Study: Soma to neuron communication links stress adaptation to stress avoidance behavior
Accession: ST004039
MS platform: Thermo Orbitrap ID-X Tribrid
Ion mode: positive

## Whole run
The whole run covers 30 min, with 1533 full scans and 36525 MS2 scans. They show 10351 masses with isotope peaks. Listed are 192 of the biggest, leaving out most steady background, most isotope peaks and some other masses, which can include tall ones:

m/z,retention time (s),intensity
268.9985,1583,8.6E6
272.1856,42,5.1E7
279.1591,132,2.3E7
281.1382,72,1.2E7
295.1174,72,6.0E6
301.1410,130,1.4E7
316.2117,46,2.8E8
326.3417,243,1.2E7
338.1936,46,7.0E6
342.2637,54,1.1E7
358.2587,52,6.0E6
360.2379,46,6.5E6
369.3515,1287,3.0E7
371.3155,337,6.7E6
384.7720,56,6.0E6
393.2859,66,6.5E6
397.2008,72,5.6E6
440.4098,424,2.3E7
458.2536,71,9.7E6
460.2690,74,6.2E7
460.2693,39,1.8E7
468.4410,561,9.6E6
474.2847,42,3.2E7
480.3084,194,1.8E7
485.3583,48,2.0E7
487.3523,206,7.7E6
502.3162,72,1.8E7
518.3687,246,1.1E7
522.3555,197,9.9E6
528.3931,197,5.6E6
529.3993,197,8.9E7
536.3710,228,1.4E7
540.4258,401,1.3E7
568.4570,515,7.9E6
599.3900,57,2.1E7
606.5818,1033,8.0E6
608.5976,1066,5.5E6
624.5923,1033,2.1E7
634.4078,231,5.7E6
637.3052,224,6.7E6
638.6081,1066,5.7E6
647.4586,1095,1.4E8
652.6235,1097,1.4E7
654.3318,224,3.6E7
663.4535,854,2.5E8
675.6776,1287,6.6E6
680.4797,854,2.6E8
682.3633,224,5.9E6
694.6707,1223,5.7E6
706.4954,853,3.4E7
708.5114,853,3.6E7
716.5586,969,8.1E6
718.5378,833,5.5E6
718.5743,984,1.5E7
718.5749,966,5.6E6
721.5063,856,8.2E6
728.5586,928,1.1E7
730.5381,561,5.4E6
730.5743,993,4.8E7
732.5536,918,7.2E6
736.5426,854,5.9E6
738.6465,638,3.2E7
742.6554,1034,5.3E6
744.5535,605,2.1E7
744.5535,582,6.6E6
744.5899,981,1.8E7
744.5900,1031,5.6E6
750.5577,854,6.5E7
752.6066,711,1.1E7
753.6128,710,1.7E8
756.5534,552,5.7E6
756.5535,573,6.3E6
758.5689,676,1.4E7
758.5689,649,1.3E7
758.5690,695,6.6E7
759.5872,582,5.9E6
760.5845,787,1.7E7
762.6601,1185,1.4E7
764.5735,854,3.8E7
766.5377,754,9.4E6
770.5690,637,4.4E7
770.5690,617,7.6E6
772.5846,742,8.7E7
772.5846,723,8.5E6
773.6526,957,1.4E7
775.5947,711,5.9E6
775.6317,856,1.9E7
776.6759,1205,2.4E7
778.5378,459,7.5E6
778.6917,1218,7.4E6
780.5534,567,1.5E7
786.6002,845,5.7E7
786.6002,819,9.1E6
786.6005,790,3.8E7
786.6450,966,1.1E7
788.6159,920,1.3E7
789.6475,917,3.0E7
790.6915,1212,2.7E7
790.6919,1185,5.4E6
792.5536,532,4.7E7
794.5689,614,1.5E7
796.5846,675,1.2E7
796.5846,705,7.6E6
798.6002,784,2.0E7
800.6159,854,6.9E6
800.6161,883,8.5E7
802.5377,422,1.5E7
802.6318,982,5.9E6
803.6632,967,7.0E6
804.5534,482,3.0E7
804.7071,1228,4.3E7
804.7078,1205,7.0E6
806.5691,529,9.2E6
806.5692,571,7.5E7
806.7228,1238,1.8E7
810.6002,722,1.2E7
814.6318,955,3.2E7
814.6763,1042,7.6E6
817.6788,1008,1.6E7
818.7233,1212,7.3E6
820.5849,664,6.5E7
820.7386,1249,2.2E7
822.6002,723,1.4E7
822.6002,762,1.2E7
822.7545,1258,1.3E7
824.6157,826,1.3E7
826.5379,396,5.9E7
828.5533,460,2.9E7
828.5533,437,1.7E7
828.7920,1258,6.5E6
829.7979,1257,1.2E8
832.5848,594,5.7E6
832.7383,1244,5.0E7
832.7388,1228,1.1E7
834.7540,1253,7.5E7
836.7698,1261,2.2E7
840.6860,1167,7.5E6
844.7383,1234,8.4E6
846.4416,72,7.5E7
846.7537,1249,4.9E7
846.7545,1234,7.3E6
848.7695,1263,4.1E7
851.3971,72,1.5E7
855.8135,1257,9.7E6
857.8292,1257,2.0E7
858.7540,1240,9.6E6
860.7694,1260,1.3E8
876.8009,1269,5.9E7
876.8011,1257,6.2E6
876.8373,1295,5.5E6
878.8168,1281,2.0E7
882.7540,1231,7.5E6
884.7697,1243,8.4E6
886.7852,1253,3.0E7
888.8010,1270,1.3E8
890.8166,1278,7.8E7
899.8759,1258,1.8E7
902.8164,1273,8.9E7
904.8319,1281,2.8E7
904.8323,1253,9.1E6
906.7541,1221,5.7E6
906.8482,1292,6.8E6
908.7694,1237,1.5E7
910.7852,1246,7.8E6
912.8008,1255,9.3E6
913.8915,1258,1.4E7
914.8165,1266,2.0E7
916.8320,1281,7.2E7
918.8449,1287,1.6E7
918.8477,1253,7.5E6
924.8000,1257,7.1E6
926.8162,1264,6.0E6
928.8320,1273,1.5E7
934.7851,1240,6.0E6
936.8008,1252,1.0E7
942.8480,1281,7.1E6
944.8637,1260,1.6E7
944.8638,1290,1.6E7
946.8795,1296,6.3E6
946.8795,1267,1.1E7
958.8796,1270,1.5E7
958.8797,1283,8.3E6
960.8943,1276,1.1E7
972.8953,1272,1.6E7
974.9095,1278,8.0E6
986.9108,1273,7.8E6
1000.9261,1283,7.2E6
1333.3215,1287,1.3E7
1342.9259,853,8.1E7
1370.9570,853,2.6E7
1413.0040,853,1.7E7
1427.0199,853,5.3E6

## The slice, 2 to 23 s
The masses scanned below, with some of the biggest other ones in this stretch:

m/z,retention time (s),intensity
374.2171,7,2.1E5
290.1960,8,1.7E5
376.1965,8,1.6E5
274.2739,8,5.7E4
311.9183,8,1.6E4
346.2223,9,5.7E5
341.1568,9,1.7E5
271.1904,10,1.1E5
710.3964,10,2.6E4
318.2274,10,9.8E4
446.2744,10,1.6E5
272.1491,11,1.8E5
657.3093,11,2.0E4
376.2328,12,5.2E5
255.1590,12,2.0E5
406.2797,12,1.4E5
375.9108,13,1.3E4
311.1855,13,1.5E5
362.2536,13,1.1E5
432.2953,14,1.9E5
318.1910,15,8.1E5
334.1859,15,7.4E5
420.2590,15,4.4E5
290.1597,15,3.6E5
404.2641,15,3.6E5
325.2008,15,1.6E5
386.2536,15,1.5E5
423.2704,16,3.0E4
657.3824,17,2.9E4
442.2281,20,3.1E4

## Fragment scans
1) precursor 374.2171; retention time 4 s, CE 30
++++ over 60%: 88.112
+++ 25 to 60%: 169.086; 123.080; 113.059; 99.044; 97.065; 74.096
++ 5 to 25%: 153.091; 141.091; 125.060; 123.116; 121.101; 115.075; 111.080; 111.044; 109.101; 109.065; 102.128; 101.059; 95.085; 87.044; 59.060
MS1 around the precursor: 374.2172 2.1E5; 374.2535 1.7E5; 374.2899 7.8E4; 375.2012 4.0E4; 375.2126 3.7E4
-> Ion formula C18H32NO7+; adduct and structure open. (p = 0.93).
Peaks: 169.086 = C9H13O3+; 153.091 = C9H13O2+; 141.091 = C8H13O2+; 125.060 = C7H9O2+; 123.116 = C9H15+; 123.080 = C8H11O+; 121.101 = C9H13+; 115.075 = C6H11O2+; 113.059 = C6H9O2+; 111.080 = C7H11O+; 111.044 = C6H7O2+; 109.101 = C8H13+; 109.065 = C7H9O+; 101.059 = C5H9O2+; 99.044 = C5H7O2+; 97.065 = C6H9O+; 95.085 = C7H11+; 87.044 = C4H7O2+

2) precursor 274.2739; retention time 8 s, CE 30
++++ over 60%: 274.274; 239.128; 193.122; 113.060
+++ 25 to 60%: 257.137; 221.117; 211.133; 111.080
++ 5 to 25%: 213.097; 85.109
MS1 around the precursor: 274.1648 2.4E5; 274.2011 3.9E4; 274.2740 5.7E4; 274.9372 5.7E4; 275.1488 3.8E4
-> Tentative composition C16H36NO2+. Much of the strong signal is not assigned to this ion. The spectrum may be mixed.

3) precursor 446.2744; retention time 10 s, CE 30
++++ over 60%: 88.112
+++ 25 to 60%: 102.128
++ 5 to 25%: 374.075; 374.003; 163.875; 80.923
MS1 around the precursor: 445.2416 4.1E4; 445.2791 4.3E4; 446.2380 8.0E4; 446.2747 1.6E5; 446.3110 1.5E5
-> Tentative composition C22H40NO8+. A better scan would help confirm this. (p = 0.84) The spectrum may be mixed.

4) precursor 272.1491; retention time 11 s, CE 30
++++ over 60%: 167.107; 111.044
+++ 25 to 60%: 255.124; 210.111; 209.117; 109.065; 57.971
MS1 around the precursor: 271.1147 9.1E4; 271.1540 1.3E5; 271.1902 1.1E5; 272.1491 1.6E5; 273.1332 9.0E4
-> Tentative composition C13H22NO5+. (p = 0.83).
Peaks: 209.117 = C12H17O3+; 167.107 = C10H15O2+; 111.044 = C6H7O2+; 109.065 = C7H9O+

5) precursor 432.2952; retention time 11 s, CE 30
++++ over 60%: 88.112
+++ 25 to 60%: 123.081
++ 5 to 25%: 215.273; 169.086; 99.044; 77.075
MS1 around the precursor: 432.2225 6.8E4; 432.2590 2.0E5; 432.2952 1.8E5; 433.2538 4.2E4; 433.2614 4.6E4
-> Tentative composition C22H42NO7+. A better scan would help confirm this. (p = 0.87) The spectrum may be mixed.
Peaks: 169.086 = C9H13O3+; 123.081 = C8H11O+; 99.044 = C5H7O2+; 88.112 = C5H14N+

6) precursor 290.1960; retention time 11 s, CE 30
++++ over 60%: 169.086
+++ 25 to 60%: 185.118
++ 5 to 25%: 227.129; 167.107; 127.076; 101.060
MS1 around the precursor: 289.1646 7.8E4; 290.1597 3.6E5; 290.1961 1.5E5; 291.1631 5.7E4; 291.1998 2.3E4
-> Ion C14H28NO5+, likely [M+NH4]+ of C14H24O5; structure open. Much of the strong signal is not assigned to this ion. The spectrum may be mixed.

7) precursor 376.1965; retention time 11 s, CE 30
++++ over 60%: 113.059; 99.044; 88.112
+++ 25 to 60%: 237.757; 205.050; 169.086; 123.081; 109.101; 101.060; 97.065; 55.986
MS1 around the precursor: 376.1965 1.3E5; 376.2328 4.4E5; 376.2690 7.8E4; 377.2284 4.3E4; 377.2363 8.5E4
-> Tentative composition C17H30NO8+. (p = 0.85) The spectrum may be mixed.
Peaks: 169.086 = C9H13O3+; 123.081 = C8H11O+; 113.059 = C6H9O2+; 109.101 = C8H13+; 101.060 = C5H9O2+; 99.044 = C5H7O2+; 97.065 = C6H9O+

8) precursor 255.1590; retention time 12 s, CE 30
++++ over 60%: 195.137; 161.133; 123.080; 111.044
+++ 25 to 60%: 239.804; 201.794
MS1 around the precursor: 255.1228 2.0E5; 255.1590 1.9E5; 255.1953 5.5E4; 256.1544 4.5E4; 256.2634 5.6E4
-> Tentative composition C14H23O4+. (p = 0.65) The spectrum may be mixed.
Peaks: 195.137 = C12H19O2+; 123.080 = C8H11O+; 111.044 = C6H7O2+

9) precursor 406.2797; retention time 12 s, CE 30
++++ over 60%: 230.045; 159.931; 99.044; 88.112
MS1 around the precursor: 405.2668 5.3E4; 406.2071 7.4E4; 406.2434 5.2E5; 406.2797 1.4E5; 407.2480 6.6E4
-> Tentative composition C20H40NO7+. A better scan would help confirm this. (p = 0.72) The spectrum may be mixed.
Peaks: 99.044 = C5H7O2+; 88.112 = C5H14N+

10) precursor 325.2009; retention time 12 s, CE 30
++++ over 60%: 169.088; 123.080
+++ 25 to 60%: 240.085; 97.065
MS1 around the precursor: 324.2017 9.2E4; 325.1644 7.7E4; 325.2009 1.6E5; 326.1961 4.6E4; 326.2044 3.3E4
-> Ion formula C18H29O5+; adduct and structure open. A better scan would help confirm this. The spectrum may be mixed.

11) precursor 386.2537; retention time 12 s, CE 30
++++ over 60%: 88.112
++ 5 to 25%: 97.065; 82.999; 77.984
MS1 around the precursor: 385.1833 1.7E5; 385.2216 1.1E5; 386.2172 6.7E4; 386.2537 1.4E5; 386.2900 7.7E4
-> Tentative composition C20H36NO6+. A better scan would help confirm this. (p = 0.82) The spectrum may be mixed.
Peaks: 97.065 = C6H9O+; 88.112 = C5H14N+; 82.999 = C3HNO2+•

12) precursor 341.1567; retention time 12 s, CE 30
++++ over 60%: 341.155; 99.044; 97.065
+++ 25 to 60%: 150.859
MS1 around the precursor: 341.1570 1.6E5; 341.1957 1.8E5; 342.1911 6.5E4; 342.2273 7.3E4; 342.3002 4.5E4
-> Ion C15H26NaO7+, likely [M+Na]+ of C15H26O7; structure open. A better scan would help confirm this. (p = 0.72) The spectrum may be mixed.
Peaks: 341.155 = C15H26NaO7+ precursor; 99.044 = C5H7O2+; 97.065 = C6H9O+

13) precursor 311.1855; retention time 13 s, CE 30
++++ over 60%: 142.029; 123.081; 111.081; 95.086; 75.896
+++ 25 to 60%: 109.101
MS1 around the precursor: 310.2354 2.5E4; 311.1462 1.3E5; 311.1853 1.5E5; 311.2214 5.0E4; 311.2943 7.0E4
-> Tentative composition C17H27O5+. A better scan would help confirm this. (p = 0.82) The spectrum may be mixed.
Peaks: 123.081 = C8H11O+; 111.081 = C7H11O+; 109.101 = C8H13+; 95.086 = C7H11+

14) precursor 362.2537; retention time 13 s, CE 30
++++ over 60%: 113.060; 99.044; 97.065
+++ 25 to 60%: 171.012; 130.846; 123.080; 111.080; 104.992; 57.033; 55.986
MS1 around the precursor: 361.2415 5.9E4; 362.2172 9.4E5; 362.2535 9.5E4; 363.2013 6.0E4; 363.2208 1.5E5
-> Tentative composition C18H36NO6+. (p = 0.85) The spectrum may be mixed.
Peaks: 123.080 = C8H11O+; 113.060 = C6H9O2+; 111.080 = C7H11O+; 99.044 = C5H7O2+; 97.065 = C6H9O+; 57.033 = C3H5O+

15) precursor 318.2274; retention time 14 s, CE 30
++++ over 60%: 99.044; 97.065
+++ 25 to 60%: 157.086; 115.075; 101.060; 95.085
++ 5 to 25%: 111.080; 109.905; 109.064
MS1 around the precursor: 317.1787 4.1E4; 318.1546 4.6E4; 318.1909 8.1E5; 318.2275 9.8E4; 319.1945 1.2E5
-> Tentative composition C16H32NO5+. (p = 0.83) The spectrum may be mixed.
Peaks: 157.086 = C8H13O3+; 115.075 = C6H11O2+; 111.080 = C7H11O+; 109.064 = C7H9O+; 101.060 = C5H9O2+; 99.044 = C5H7O2+; 97.065 = C6H9O+; 95.085 = C7H11+

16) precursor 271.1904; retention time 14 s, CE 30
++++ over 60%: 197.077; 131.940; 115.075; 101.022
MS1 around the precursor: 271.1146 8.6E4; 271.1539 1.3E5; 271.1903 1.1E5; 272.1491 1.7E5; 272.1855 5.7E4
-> Ion formula C15H27O4+; adduct and structure open. A better scan would help confirm this. Much of the strong signal is not assigned to this ion. The spectrum may be mixed.

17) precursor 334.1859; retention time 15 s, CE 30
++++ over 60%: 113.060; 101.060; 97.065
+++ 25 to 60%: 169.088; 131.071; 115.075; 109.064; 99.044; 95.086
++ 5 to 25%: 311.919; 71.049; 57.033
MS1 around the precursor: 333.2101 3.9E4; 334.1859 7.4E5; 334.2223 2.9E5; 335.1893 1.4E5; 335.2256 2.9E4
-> Ion formula C15H28NO7+; adduct and structure open. A better scan would help confirm this. (p = 0.95).
Peaks: 169.088 = C12H11N+•; 131.071 = C6H11O3+; 115.075 = C6H11O2+; 113.060 = C6H9O2+; 109.064 = C7H9O+; 101.060 = C5H9O2+; 99.044 = C5H7O2+; 97.065 = C6H9O+; 95.086 = C7H11+; 71.049 = C4H7O+; 57.033 = C3H5O+

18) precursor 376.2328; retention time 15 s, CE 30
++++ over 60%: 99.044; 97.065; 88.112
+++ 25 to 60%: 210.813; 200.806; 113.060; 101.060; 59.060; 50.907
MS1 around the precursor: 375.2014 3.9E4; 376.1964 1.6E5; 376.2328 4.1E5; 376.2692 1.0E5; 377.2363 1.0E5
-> Tentative composition C18H34NO7+. A better scan would help confirm this. (p = 0.86).
Peaks: 113.060 = C6H9O2+; 101.060 = C5H9O2+; 99.044 = C5H7O2+; 97.065 = C6H9O+; 88.112 = C5H14N+

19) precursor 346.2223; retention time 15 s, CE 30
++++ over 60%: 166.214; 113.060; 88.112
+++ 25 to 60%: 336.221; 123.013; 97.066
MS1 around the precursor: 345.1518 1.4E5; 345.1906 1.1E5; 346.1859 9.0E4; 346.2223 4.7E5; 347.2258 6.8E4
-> Tentative composition C17H32NO6+. A better scan would help confirm this.

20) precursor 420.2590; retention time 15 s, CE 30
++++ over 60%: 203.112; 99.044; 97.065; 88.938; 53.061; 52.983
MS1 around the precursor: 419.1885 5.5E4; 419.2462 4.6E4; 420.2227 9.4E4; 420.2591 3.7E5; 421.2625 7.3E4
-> Tentative composition C20H38NO8+. A better scan would help confirm this.

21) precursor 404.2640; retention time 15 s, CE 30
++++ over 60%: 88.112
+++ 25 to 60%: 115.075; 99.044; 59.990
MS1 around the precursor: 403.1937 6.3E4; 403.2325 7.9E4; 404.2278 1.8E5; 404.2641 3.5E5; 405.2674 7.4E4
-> Tentative composition C20H38NO7+. A better scan would help confirm this. (p = 0.83).
Peaks: 115.075 = C6H11O2+; 99.044 = C5H7O2+; 88.112 = C5H14N+

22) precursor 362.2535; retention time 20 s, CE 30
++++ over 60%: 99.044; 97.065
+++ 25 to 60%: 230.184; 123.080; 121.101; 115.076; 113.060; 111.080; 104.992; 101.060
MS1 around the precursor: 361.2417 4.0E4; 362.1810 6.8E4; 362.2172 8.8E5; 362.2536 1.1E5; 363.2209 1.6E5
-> Ion formula C18H36NO6+; adduct and structure open. (p = 0.92).
Peaks: 123.080 = C8H11O+; 121.101 = C9H13+; 115.076 = C6H11O2+; 113.060 = C6H9O2+; 111.080 = C7H11O+; 101.060 = C5H9O2+; 99.044 = C5H7O2+; 97.065 = C6H9O+

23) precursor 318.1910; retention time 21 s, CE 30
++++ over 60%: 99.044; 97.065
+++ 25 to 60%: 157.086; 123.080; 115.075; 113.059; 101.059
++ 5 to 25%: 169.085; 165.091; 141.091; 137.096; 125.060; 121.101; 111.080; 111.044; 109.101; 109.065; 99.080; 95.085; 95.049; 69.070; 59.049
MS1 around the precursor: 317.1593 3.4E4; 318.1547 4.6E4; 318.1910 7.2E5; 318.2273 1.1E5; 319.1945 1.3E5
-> Ion formula C15H28NO6+; adduct and structure open. (p = 0.98).
Peaks: 169.085 = C9H13O3+; 165.091 = C10H13O2+; 157.086 = C8H13O3+; 141.091 = C8H13O2+; 137.096 = C9H13O+; 125.060 = C7H9O2+; 123.080 = C8H11O+; 121.101 = C9H13+; 115.075 = C6H11O2+; 113.059 = C6H9O2+; 111.080 = C7H11O+; 111.044 = C6H7O2+; 109.101 = C8H13+; 109.065 = C7H9O+; 101.059 = C5H9O2+; 99.080 = C6H11O+; 99.044 = C5H7O2+; 97.065 = C6H9O+; 95.085 = C7H11+; 95.049 = C6H7O+; 69.070 = C5H9+; 59.049 = C3H7O+

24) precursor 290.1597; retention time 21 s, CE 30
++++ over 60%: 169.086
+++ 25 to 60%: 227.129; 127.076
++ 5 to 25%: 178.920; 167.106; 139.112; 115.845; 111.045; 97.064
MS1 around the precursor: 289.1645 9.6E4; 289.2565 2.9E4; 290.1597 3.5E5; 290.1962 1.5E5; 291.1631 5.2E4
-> Ion formula C13H24NO6+; adduct and structure open. (p = 0.92).
Peaks: 169.086 = C9H13O3+; 167.106 = C10H15O2+; 139.112 = C9H15O+; 127.076 = C7H11O2+; 111.045 = C6H7O2+; 97.064 = C6H9O+

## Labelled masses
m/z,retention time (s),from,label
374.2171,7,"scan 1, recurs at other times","C18H32NO7+ (perhaps background, or a peak's tail)"
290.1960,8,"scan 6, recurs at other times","probably C14H24O5 [M+NH4]+ (the spectrum may be mixed) (perhaps background, or a peak's tail)"
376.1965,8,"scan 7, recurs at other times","tentatively C17H30NO8+ (the spectrum may be mixed) (perhaps background, or a peak's tail)"
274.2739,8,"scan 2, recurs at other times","tentatively C16H36NO2+ (the spectrum may be mixed) (perhaps background, or a peak's tail)"
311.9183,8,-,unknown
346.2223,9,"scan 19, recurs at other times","tentatively C17H32NO6+ (perhaps background, or a peak's tail)"
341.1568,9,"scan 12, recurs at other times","probably C15H26O7 [M+Na]+ (the spectrum may be mixed) (perhaps background, or a peak's tail)"
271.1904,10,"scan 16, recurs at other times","probably C15H27O4+ (the spectrum may be mixed) (perhaps background, or a peak's tail)"
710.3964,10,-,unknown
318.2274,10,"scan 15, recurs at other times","tentatively C16H32NO5+ (the spectrum may be mixed) (perhaps background, or a peak's tail)"
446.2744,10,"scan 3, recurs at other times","tentatively C22H40NO8+ (the spectrum may be mixed) (perhaps background, or a peak's tail)"
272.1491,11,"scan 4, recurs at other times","tentatively C13H22NO5+ (perhaps background, or a peak's tail)"
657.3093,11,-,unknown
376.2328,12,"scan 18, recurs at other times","tentatively C18H34NO7+ (perhaps background, or a peak's tail)"
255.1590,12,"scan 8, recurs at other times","tentatively C14H23O4+ (the spectrum may be mixed) (perhaps background, or a peak's tail)"
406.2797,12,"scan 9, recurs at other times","tentatively C20H40NO7+ (the spectrum may be mixed) (perhaps background, or a peak's tail)"
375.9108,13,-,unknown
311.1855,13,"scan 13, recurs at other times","tentatively C17H27O5+ (the spectrum may be mixed) (perhaps background, or a peak's tail)"
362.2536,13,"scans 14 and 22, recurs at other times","tentatively C18H36NO6+ (the spectrum may be mixed) (perhaps background, or a peak's tail)"
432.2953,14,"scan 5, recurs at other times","tentatively C22H42NO7+ (the spectrum may be mixed) (perhaps background, or a peak's tail)"
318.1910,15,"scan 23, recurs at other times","C15H28NO6+ (perhaps background, or a peak's tail)"
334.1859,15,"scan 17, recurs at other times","probably C15H28NO7+ (perhaps background, or a peak's tail)"
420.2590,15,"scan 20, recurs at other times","tentatively C20H38NO8+ (perhaps background, or a peak's tail)"
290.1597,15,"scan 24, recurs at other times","C13H24NO6+ (perhaps background, or a peak's tail)"
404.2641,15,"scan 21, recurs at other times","tentatively C20H38NO7+ (perhaps background, or a peak's tail)"
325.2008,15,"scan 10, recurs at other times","probably C18H29O5+ (the spectrum may be mixed) (perhaps background, or a peak's tail)"
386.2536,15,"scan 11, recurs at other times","tentatively C20H36NO6+ (the spectrum may be mixed) (perhaps background, or a peak's tail)"
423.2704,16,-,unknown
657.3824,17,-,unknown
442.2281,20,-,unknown